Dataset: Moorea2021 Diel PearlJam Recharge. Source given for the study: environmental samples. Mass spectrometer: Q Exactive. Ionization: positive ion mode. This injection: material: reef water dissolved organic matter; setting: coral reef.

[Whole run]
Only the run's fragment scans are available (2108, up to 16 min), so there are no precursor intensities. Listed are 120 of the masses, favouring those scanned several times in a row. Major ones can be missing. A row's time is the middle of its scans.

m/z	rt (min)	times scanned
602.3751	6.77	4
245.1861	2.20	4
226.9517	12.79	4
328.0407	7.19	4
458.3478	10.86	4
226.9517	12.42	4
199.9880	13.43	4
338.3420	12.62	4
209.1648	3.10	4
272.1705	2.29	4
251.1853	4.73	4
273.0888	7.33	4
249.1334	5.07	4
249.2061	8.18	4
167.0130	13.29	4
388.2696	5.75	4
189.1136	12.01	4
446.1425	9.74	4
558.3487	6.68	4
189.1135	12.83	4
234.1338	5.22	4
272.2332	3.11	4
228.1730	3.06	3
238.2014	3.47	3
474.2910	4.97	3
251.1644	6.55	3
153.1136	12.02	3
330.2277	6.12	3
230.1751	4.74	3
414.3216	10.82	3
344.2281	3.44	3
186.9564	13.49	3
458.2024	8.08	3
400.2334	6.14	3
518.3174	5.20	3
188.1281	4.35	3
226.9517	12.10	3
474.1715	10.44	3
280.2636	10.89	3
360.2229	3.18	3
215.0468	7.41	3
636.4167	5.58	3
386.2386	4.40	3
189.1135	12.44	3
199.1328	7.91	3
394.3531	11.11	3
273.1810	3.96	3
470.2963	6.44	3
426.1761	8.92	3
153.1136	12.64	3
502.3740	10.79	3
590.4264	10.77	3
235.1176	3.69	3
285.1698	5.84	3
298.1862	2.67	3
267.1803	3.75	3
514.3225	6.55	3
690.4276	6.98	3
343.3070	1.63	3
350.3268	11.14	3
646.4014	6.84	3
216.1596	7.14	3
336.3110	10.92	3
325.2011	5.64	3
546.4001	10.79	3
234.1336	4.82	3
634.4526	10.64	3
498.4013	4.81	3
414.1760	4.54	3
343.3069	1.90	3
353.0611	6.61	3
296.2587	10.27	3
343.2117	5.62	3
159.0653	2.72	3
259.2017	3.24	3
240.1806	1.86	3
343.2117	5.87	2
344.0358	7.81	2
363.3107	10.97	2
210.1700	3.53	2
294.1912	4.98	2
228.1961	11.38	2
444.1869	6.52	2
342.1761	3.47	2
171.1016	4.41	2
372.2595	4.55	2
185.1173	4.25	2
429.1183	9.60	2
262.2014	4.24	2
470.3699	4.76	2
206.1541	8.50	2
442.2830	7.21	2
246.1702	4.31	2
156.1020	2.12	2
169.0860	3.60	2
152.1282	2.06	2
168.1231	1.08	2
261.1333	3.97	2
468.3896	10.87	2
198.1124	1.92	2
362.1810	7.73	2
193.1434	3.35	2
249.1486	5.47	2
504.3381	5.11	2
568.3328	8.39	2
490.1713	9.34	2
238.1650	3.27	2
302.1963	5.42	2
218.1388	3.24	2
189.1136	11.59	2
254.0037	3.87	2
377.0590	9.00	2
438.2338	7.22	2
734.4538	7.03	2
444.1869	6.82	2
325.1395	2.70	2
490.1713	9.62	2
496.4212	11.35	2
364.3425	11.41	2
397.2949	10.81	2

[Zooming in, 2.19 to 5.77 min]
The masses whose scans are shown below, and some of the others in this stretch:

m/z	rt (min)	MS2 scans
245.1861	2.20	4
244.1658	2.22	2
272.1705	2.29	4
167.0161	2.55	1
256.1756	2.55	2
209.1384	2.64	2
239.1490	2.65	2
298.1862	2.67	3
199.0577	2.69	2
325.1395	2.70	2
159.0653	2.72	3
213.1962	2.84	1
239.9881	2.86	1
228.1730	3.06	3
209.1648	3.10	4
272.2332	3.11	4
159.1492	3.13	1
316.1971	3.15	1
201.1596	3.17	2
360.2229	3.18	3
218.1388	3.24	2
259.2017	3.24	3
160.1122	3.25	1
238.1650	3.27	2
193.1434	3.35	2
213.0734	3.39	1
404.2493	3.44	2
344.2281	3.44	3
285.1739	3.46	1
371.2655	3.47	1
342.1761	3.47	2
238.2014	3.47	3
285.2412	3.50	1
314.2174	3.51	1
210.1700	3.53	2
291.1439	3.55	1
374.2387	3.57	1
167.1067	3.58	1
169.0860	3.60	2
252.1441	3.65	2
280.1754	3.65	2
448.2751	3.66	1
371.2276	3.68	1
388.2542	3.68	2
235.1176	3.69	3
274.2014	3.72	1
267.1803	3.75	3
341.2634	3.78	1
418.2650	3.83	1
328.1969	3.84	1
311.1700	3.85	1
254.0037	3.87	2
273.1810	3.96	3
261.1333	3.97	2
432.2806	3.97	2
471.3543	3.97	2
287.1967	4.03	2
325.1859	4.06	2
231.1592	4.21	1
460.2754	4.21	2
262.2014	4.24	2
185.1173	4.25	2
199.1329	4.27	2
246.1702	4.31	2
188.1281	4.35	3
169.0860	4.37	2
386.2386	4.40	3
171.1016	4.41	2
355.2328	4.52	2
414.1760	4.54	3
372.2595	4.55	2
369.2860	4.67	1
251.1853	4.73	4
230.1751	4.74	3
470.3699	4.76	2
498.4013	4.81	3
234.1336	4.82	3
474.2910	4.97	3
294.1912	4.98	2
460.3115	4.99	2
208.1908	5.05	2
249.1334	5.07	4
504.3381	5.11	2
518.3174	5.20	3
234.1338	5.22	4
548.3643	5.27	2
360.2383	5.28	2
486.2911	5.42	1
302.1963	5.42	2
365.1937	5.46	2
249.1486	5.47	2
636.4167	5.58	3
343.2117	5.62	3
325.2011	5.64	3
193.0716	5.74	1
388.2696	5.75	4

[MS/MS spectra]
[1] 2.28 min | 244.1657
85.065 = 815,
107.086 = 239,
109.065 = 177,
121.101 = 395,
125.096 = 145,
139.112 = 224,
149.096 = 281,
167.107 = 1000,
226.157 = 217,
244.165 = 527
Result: Best ion formula, uncertain: C11H22N3O3+.

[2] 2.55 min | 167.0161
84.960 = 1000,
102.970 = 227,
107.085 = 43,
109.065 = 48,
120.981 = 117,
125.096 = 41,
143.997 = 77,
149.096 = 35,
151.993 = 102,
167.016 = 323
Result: Reads as iron adduct ion (FeC7H11O+).

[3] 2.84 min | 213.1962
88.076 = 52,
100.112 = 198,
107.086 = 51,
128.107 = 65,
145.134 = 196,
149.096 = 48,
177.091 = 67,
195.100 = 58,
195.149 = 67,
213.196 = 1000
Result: Mass differences fit C5H8 to 145.134. Assigned product ions: 145.134 C7H17N2O+, 100.112 C6H14N+. Best ion formula, uncertain: C12H25N2O+.

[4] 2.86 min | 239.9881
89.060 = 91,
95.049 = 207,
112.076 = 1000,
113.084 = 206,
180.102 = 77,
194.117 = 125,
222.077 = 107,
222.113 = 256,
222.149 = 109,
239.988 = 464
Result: No annotation.

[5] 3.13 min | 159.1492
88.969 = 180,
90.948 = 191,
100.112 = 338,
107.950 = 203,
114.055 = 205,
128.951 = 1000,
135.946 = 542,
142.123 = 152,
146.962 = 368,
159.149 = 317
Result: Mass differences fit NH3 to 142.123. The ion is C8H19N2O+. May be an in-source fragment. Much of the strong signal is not assigned to this ion.

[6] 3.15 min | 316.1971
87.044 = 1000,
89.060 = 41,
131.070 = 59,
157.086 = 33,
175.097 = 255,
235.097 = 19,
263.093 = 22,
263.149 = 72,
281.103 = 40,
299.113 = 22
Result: Best ion formula, uncertain: C12H30NO8+.

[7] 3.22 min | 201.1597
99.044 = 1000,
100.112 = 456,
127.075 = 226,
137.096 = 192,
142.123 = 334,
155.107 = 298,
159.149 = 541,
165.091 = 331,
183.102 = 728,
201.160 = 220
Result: Mass differences fit C2H2O to 159.149. C10H21N2O2+; most likely C10H20N2O2 as [M+H]+. No structure assigned.

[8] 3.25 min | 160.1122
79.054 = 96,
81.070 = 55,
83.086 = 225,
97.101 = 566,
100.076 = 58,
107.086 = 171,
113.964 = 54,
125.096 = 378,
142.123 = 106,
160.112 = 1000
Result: Best ion formula, uncertain: C11H14N+.

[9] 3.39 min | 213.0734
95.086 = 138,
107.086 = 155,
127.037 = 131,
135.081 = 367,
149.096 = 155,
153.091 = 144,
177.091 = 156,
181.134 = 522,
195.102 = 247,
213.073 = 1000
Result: C8H14NaO5+; most likely C8H14O5 as [M+Na]+. No structure assigned.

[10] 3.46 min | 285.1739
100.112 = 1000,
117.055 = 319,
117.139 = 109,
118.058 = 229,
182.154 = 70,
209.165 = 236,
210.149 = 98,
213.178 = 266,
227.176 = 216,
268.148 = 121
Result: Mass differences fit NH3 to 268.148. The ion is C11H26NO7+. What was isolated is the M+1 isotope of that ion.

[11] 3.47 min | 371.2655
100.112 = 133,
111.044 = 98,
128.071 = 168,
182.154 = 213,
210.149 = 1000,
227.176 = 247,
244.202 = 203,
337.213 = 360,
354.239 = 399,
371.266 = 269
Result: Mass differences fit NH3 to 354.239. Assigned ions: 354.239 C18H32N3O4+, 210.149 C12H20NO2+. Likely N'-[6-[(6-amino-6-oxohexanoyl)amino]hexyl]hexanediamide, NC(=O)CCCCC(=O)NCCCCCCNC(=O)CCCCC(N)=O (C18H34N4O4, [M+H]+).
Ranked candidates for C18H34N4O4 [M+H]+: N'-[6-[(6-amino-6-oxohexanoyl)amino]hexyl]hexanediamide, NC(=O)CCCCC(=O)NCCCCCCNC(=O)CCCCC(N)=O 0.76; other 0.24

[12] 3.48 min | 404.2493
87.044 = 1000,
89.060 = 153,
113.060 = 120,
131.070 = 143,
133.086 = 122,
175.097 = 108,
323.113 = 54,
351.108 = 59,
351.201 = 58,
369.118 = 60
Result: Fragments with one fitting formula: 133.086 C6H13O3+, 131.070 C6H11O3+, 113.060 C6H9O2+, 89.060 C4H9O2+, 87.044 C4H7O2+.

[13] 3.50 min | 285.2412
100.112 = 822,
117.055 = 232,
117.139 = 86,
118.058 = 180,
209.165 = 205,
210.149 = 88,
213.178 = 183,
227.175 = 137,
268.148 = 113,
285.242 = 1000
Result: Fragments with one fitting formula: 117.055 C5H9O3+.

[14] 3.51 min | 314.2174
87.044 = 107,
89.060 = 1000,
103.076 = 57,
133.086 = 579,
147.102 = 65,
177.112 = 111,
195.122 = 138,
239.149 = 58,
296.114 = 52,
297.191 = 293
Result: C13H32NO7+; most likely C13H28O7 as [M+NH4]+. No structure assigned.

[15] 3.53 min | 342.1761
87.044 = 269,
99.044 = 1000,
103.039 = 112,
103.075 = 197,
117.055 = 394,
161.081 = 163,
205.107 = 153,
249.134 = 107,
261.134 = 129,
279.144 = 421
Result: Assigned product ions: 279.144 C12H23O7+, 117.055 C5H9O3+, 99.044 C5H7O2+, 87.044 C4H7O2+. C13H28NO9+; most likely C13H24O9 as [M+NH4]+. No structure assigned.

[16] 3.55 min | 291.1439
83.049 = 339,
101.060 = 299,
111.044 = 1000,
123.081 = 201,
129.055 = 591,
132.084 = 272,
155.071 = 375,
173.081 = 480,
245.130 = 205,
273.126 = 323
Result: Tentative formulas, best first: C13H23O7+, score 0.64. The first would be C13H22O7 as [M+H]+. Under C13H23O7+: assigned ions: 173.081 C8H13O4+, 155.071 C8H11O3+, 129.055 C6H9O3+, 111.044 C6H7O2+.

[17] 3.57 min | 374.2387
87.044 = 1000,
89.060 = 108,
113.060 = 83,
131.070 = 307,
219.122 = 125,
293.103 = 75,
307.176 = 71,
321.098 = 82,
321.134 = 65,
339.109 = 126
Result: Fragments with one fitting formula: 131.070 C6H11O3+, 113.060 C6H9O2+, 89.060 C4H9O2+, 87.044 C4H7O2+.

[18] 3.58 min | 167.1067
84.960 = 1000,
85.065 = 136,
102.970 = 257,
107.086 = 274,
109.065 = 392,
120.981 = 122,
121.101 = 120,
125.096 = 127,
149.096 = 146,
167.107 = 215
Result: Mass differences fit H2O to 149.096, C2H2O to 125.096, CH2O2 to 121.101, C2H4O2 to 107.086. Peaks explained: 149.096 C10H13O+, 109.065 C7H9O+, 107.086 C8H11+. C10H15O2+; most likely C10H14O2 as [M+H]+. No structure assigned.

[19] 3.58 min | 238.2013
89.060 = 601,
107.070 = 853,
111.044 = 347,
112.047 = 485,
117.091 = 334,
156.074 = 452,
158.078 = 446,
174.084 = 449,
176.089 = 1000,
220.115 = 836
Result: C11H28NO4+; most likely C11H24O4 as [M+NH4]+. No structure assigned. Much of the strong signal is not assigned to this ion.

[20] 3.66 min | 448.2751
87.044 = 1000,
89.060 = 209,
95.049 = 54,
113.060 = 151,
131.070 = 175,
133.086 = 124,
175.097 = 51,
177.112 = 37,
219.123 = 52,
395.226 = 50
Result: Best ion formula, uncertain: C18H42NO11+.

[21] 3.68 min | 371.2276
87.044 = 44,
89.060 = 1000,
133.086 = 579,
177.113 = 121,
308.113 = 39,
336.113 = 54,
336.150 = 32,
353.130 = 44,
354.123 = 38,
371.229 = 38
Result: [M+H]+ of C16H34O9; best candidate, uncertain: Octaethylene glycol, OCCOCCOCCOCCOCCOCCOCCOCCO.
Ranked candidates for C16H34O9 [M+H]+: Octaethylene glycol, OCCOCCOCCOCCOCCOCCOCCOCCO 0.64; other 0.36

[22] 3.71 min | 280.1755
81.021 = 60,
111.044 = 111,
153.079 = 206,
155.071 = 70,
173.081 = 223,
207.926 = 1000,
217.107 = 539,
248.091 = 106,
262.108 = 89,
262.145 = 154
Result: The ion is C12H26NO6+. This scan alone may not settle the call.

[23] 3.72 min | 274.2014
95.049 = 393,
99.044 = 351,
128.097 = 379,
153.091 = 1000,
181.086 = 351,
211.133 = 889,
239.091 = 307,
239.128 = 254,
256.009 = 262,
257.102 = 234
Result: The ion is C14H28NO4+. This scan alone may not settle the call.

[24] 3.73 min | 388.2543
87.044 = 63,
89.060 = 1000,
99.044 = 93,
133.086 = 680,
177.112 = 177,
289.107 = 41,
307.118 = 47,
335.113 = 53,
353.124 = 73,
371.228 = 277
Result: Elutes with scan 21, and the two masses fit one molecule, C16H34O9, as [M+H]+ there and [M+NH4]+ here. Mass differences fit NH3 to 371.228. Likely Octaethylene glycol, OCCOCCOCCOCCOCCOCCOCCOCCO (C16H34O9, [M+NH4]+).
Ranked candidates for C16H34O9 [M+NH4]+: Octaethylene glycol, OCCOCCOCCOCCOCCOCCOCCOCCO 0.88; other 0.12

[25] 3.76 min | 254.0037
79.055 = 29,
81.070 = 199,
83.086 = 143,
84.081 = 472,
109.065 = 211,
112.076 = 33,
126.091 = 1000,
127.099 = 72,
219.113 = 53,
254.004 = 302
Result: Not annotated.

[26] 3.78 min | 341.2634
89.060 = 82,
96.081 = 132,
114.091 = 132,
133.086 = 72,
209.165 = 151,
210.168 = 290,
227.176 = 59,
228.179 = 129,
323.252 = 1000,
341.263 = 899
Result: Mass differences fit H2O to 323.252. Best ion formula, uncertain: C18H34N3O3+. What was isolated is the M+1 isotope of that ion.

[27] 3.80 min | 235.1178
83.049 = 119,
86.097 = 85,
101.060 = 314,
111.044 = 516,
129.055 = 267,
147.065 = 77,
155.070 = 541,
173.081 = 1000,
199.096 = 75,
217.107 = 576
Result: Mass differences fit H2O to 217.107. [M+H]+ of C10H18O6; best candidate, uncertain: 6-[2-(2-hydroxyethoxy)ethoxy]-6-oxohexanoic acid, O=C(O)CCCCC(=O)OCCOCCO.
Ranked candidates for C10H18O6 [M+H]+: 6-[2-(2-hydroxyethoxy)ethoxy]-6-oxohexanoic acid, O=C(O)CCCCC(=O)OCCOCCO 0.53; bis(2-hydroxyethyl) hexanedioate, O=C(CCCCC(=O)OCCO)OCCO 0.18; other 0.29

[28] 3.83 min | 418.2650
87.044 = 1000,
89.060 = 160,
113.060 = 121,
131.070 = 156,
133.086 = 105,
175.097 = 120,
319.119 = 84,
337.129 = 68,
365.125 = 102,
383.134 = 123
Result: Assigned ions: 175.097 C8H15O4+, 133.086 C6H13O3+, 131.070 C6H11O3+, 113.060 C6H9O2+, 89.060 C4H9O2+, 87.044 C4H7O2+. C17H40NO10+; most likely C17H36O10 as [M+NH4]+. No structure assigned.

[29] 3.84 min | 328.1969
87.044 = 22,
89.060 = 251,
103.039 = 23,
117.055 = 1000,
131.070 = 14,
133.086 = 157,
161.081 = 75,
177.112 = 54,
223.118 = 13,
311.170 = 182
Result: Mass differences fit NH3 to 311.170. Likely COC(=O)COCCOCCOCCOCCOCCO (C13H26O8, [M+NH4]+).
Ranked candidates for C13H26O8 [M+NH4]+: COC(=O)COCCOCCOCCOCCOCCO 0.73; other 0.27

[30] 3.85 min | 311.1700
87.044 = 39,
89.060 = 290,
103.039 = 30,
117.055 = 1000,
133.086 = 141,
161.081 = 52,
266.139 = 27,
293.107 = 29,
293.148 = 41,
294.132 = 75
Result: Appears at about the same time as scan 29, and together they fit one molecule, C13H26O8, as [M+NH4]+ there and [M+H]+ here. Fragments: 117.055 C5H9O3+, 89.060 C4H9O2+. Tentatively COC(=O)COCCOCCOCCOCCOCCO or a related isomer (C13H26O8, [M+H]+).
Ranked candidates for C13H26O8 [M+H]+: COC(=O)COCCOCCOCCOCCOCCO 0.21; other 0.79

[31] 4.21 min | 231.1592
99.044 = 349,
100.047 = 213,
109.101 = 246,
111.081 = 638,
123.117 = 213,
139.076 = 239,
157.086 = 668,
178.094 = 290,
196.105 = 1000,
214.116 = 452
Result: Assigned product ions: 157.086 C8H13O3+, 123.117 C9H15+, 111.081 C7H11O+, 109.101 C8H13+, 99.044 C5H7O2+. C12H23O4+; most likely C12H22O4 as [M+H]+. No structure assigned.

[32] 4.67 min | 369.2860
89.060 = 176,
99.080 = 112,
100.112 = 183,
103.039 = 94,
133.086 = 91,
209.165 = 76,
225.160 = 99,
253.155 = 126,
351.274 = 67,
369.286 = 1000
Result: Fragments with one fitting formula: 133.086 C6H13O3+, 103.039 C4H7O3+, 100.112 C6H14N+, 99.080 C6H11O+, 89.060 C4H9O2+.

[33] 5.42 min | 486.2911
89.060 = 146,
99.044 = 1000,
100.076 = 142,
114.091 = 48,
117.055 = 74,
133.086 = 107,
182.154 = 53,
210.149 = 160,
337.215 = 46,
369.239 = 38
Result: [M+NH4]+ of C21H40O11; best candidate, uncertain: C=CC(=O)OCCOCCOCCOCCOCCOCCOCCOCCOCCO. This scan alone may not settle the call.
Ranked candidates for C21H40O11 [M+NH4]+: C=CC(=O)OCCOCCOCCOCCOCCOCCOCCOCCOCCO 0.51; COC=C(C)C(=O)OCCOCCOCCOCCOCCOCCOCCOCCO 0.05; other 0.44

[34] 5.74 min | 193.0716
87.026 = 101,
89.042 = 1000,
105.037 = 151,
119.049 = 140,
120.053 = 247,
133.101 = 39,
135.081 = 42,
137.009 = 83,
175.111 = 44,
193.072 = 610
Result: Tentative formulas, best first: C8H17OS2+, score 0.29.

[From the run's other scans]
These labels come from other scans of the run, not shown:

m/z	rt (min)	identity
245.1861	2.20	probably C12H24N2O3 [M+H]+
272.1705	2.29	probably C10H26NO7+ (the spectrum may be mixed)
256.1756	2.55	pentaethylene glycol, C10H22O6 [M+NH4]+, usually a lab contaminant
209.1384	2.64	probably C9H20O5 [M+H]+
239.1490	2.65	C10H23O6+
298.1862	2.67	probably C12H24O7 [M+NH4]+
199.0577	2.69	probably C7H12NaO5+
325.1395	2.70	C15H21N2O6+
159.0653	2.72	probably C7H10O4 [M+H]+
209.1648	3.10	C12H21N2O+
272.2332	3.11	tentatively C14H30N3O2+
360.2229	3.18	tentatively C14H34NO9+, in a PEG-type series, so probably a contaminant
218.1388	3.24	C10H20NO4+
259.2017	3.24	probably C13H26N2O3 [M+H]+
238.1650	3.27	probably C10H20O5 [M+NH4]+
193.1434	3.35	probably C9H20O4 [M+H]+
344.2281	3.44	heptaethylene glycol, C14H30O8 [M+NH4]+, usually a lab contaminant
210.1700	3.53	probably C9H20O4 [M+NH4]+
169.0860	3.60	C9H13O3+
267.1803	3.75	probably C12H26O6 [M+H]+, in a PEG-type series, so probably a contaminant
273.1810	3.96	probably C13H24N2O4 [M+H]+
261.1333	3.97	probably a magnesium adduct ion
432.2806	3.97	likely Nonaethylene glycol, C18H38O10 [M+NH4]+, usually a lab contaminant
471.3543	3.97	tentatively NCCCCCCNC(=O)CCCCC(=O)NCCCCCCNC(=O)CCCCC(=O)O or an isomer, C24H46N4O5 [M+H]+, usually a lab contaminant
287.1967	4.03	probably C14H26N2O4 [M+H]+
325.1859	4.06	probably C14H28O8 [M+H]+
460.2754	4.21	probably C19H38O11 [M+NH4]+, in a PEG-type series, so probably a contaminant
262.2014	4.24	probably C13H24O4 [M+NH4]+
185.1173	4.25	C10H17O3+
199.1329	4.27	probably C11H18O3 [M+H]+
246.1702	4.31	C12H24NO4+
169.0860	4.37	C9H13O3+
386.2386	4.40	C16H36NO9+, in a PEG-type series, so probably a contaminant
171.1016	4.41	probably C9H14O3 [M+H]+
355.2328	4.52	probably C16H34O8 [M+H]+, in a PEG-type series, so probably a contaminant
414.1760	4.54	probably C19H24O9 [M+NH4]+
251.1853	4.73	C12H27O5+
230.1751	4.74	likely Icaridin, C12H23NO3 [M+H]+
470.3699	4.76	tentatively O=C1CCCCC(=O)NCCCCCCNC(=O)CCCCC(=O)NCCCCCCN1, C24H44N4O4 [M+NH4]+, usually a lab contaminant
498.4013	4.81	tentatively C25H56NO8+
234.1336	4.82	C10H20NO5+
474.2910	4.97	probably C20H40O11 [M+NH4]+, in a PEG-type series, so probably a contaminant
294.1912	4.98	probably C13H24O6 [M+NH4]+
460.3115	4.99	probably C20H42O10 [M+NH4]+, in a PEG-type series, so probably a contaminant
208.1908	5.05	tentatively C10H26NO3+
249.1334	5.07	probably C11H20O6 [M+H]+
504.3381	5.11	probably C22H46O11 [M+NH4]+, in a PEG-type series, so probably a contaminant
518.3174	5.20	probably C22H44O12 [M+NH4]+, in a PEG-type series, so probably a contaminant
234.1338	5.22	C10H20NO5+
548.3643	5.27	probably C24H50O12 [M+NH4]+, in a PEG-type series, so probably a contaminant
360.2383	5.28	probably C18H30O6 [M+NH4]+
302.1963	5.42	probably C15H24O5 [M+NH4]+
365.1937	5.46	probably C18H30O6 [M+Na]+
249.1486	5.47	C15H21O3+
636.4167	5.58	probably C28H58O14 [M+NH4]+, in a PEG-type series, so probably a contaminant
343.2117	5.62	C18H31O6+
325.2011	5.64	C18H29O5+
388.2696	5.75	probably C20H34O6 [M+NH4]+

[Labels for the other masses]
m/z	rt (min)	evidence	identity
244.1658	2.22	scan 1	tentatively C11H22N3O3+
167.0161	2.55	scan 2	probably an iron adduct ion
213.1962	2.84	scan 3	tentatively C12H25N2O+
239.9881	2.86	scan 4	no label
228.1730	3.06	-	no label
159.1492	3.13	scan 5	probably C8H19N2O+ (the spectrum may be mixed)
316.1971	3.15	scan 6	tentatively C12H30NO8+, in a PEG-type series, so probably a contaminant
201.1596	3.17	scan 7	probably C10H20N2O2 [M+H]+
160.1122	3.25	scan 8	tentatively C11H14N+
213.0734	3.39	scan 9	probably C8H14O5 [M+Na]+
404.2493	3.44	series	probably a PEG-type polymer or detergent, in a series with steps of C2H4O
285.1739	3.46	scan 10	perhaps an isotope peak of C11H26NO7+
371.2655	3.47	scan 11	likely N'-[6-[(6-amino-6-oxohexanoyl)amino]hexyl]hexanediamide, C18H34N4O4 [M+H]+, usually a lab contaminant
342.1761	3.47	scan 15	probably C13H24O9 [M+NH4]+
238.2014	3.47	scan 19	probably C11H24O4 [M+NH4]+ (the spectrum may be mixed)
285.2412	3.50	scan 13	no label
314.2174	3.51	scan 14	probably C13H28O7 [M+NH4]+
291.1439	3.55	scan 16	no label
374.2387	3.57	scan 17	no label
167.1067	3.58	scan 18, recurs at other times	probably C10H14O2 [M+H]+ (perhaps background, or a peak's tail)
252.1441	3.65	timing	probably [M+NH4]+ of the molecule that gives 235.1176 (C10H18O6), usually a lab contaminant
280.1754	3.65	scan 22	probably C12H26NO6+
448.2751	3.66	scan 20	tentatively C18H42NO11+, in a PEG-type series, so probably a contaminant
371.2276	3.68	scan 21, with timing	probably [M+H]+ of the molecule that gives 388.2542 (likely Octaethylene glycol), usually a lab contaminant
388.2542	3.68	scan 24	likely Octaethylene glycol, C16H34O9 [M+NH4]+, usually a lab contaminant
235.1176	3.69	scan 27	tentatively 6-[2-(2-hydroxyethoxy)ethoxy]-6-oxohexanoic acid, C10H18O6 [M+H]+, usually a lab contaminant
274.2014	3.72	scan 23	probably C14H28NO4+
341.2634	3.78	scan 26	perhaps an isotope peak of C18H34N3O3+
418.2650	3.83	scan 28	probably C17H36O10 [M+NH4]+
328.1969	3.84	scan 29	likely COC(=O)COCCOCCOCCOCCOCCO, C13H26O8 [M+NH4]+, usually a lab contaminant
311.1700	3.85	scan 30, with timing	probably [M+H]+ of the molecule that gives 328.1969 (likely COC(=O)COCCOCCOCCOCCOCCO), usually a lab contaminant
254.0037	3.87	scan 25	no label
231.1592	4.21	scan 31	probably C12H22O4 [M+H]+
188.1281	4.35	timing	probably [M+NH4]+ of the molecule that gives 171.1016 (C9H14O3)
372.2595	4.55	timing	probably [M+NH4]+ of the molecule that gives 355.2328 (C16H34O8), in a PEG-type series, so probably a contaminant
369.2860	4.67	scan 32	no label
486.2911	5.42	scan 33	tentatively C=CC(=O)OCCOCCOCCOCCOCCOCCOCCOCCOCCO, C21H40O11 [M+NH4]+, usually a lab contaminant
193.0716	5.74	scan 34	no label

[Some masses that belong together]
- At 3.68 min, 2 masses probably come from one molecule, likely Octaethylene glycol (C16H34O9), usually a lab contaminant: 388.2542 [M+NH4]+ and 371.2276 [M+H]+.
- At 3.69 min, 2 masses probably come from one molecule, tentatively 6-[2-(2-hydroxyethoxy)ethoxy]-6-oxohexanoic acid (C10H18O6), usually a lab contaminant: 235.1176 [M+H]+ and 252.1441 [M+NH4]+.
- At 3.84 min, 2 masses probably come from one molecule, likely COC(=O)COCCOCCOCCOCCOCCO (C13H26O8), usually a lab contaminant: 328.1969 [M+NH4]+ and 311.1700 [M+H]+.
- At 4.41 min, 2 masses probably come from one molecule, C9H14O3: 171.1016 [M+H]+ and 188.1281 [M+NH4]+.
- At 4.52 min, 2 masses probably come from one molecule, C16H34O8, in a PEG-type series, so probably a contaminant: 355.2328 [M+H]+ and 372.2595 [M+NH4]+.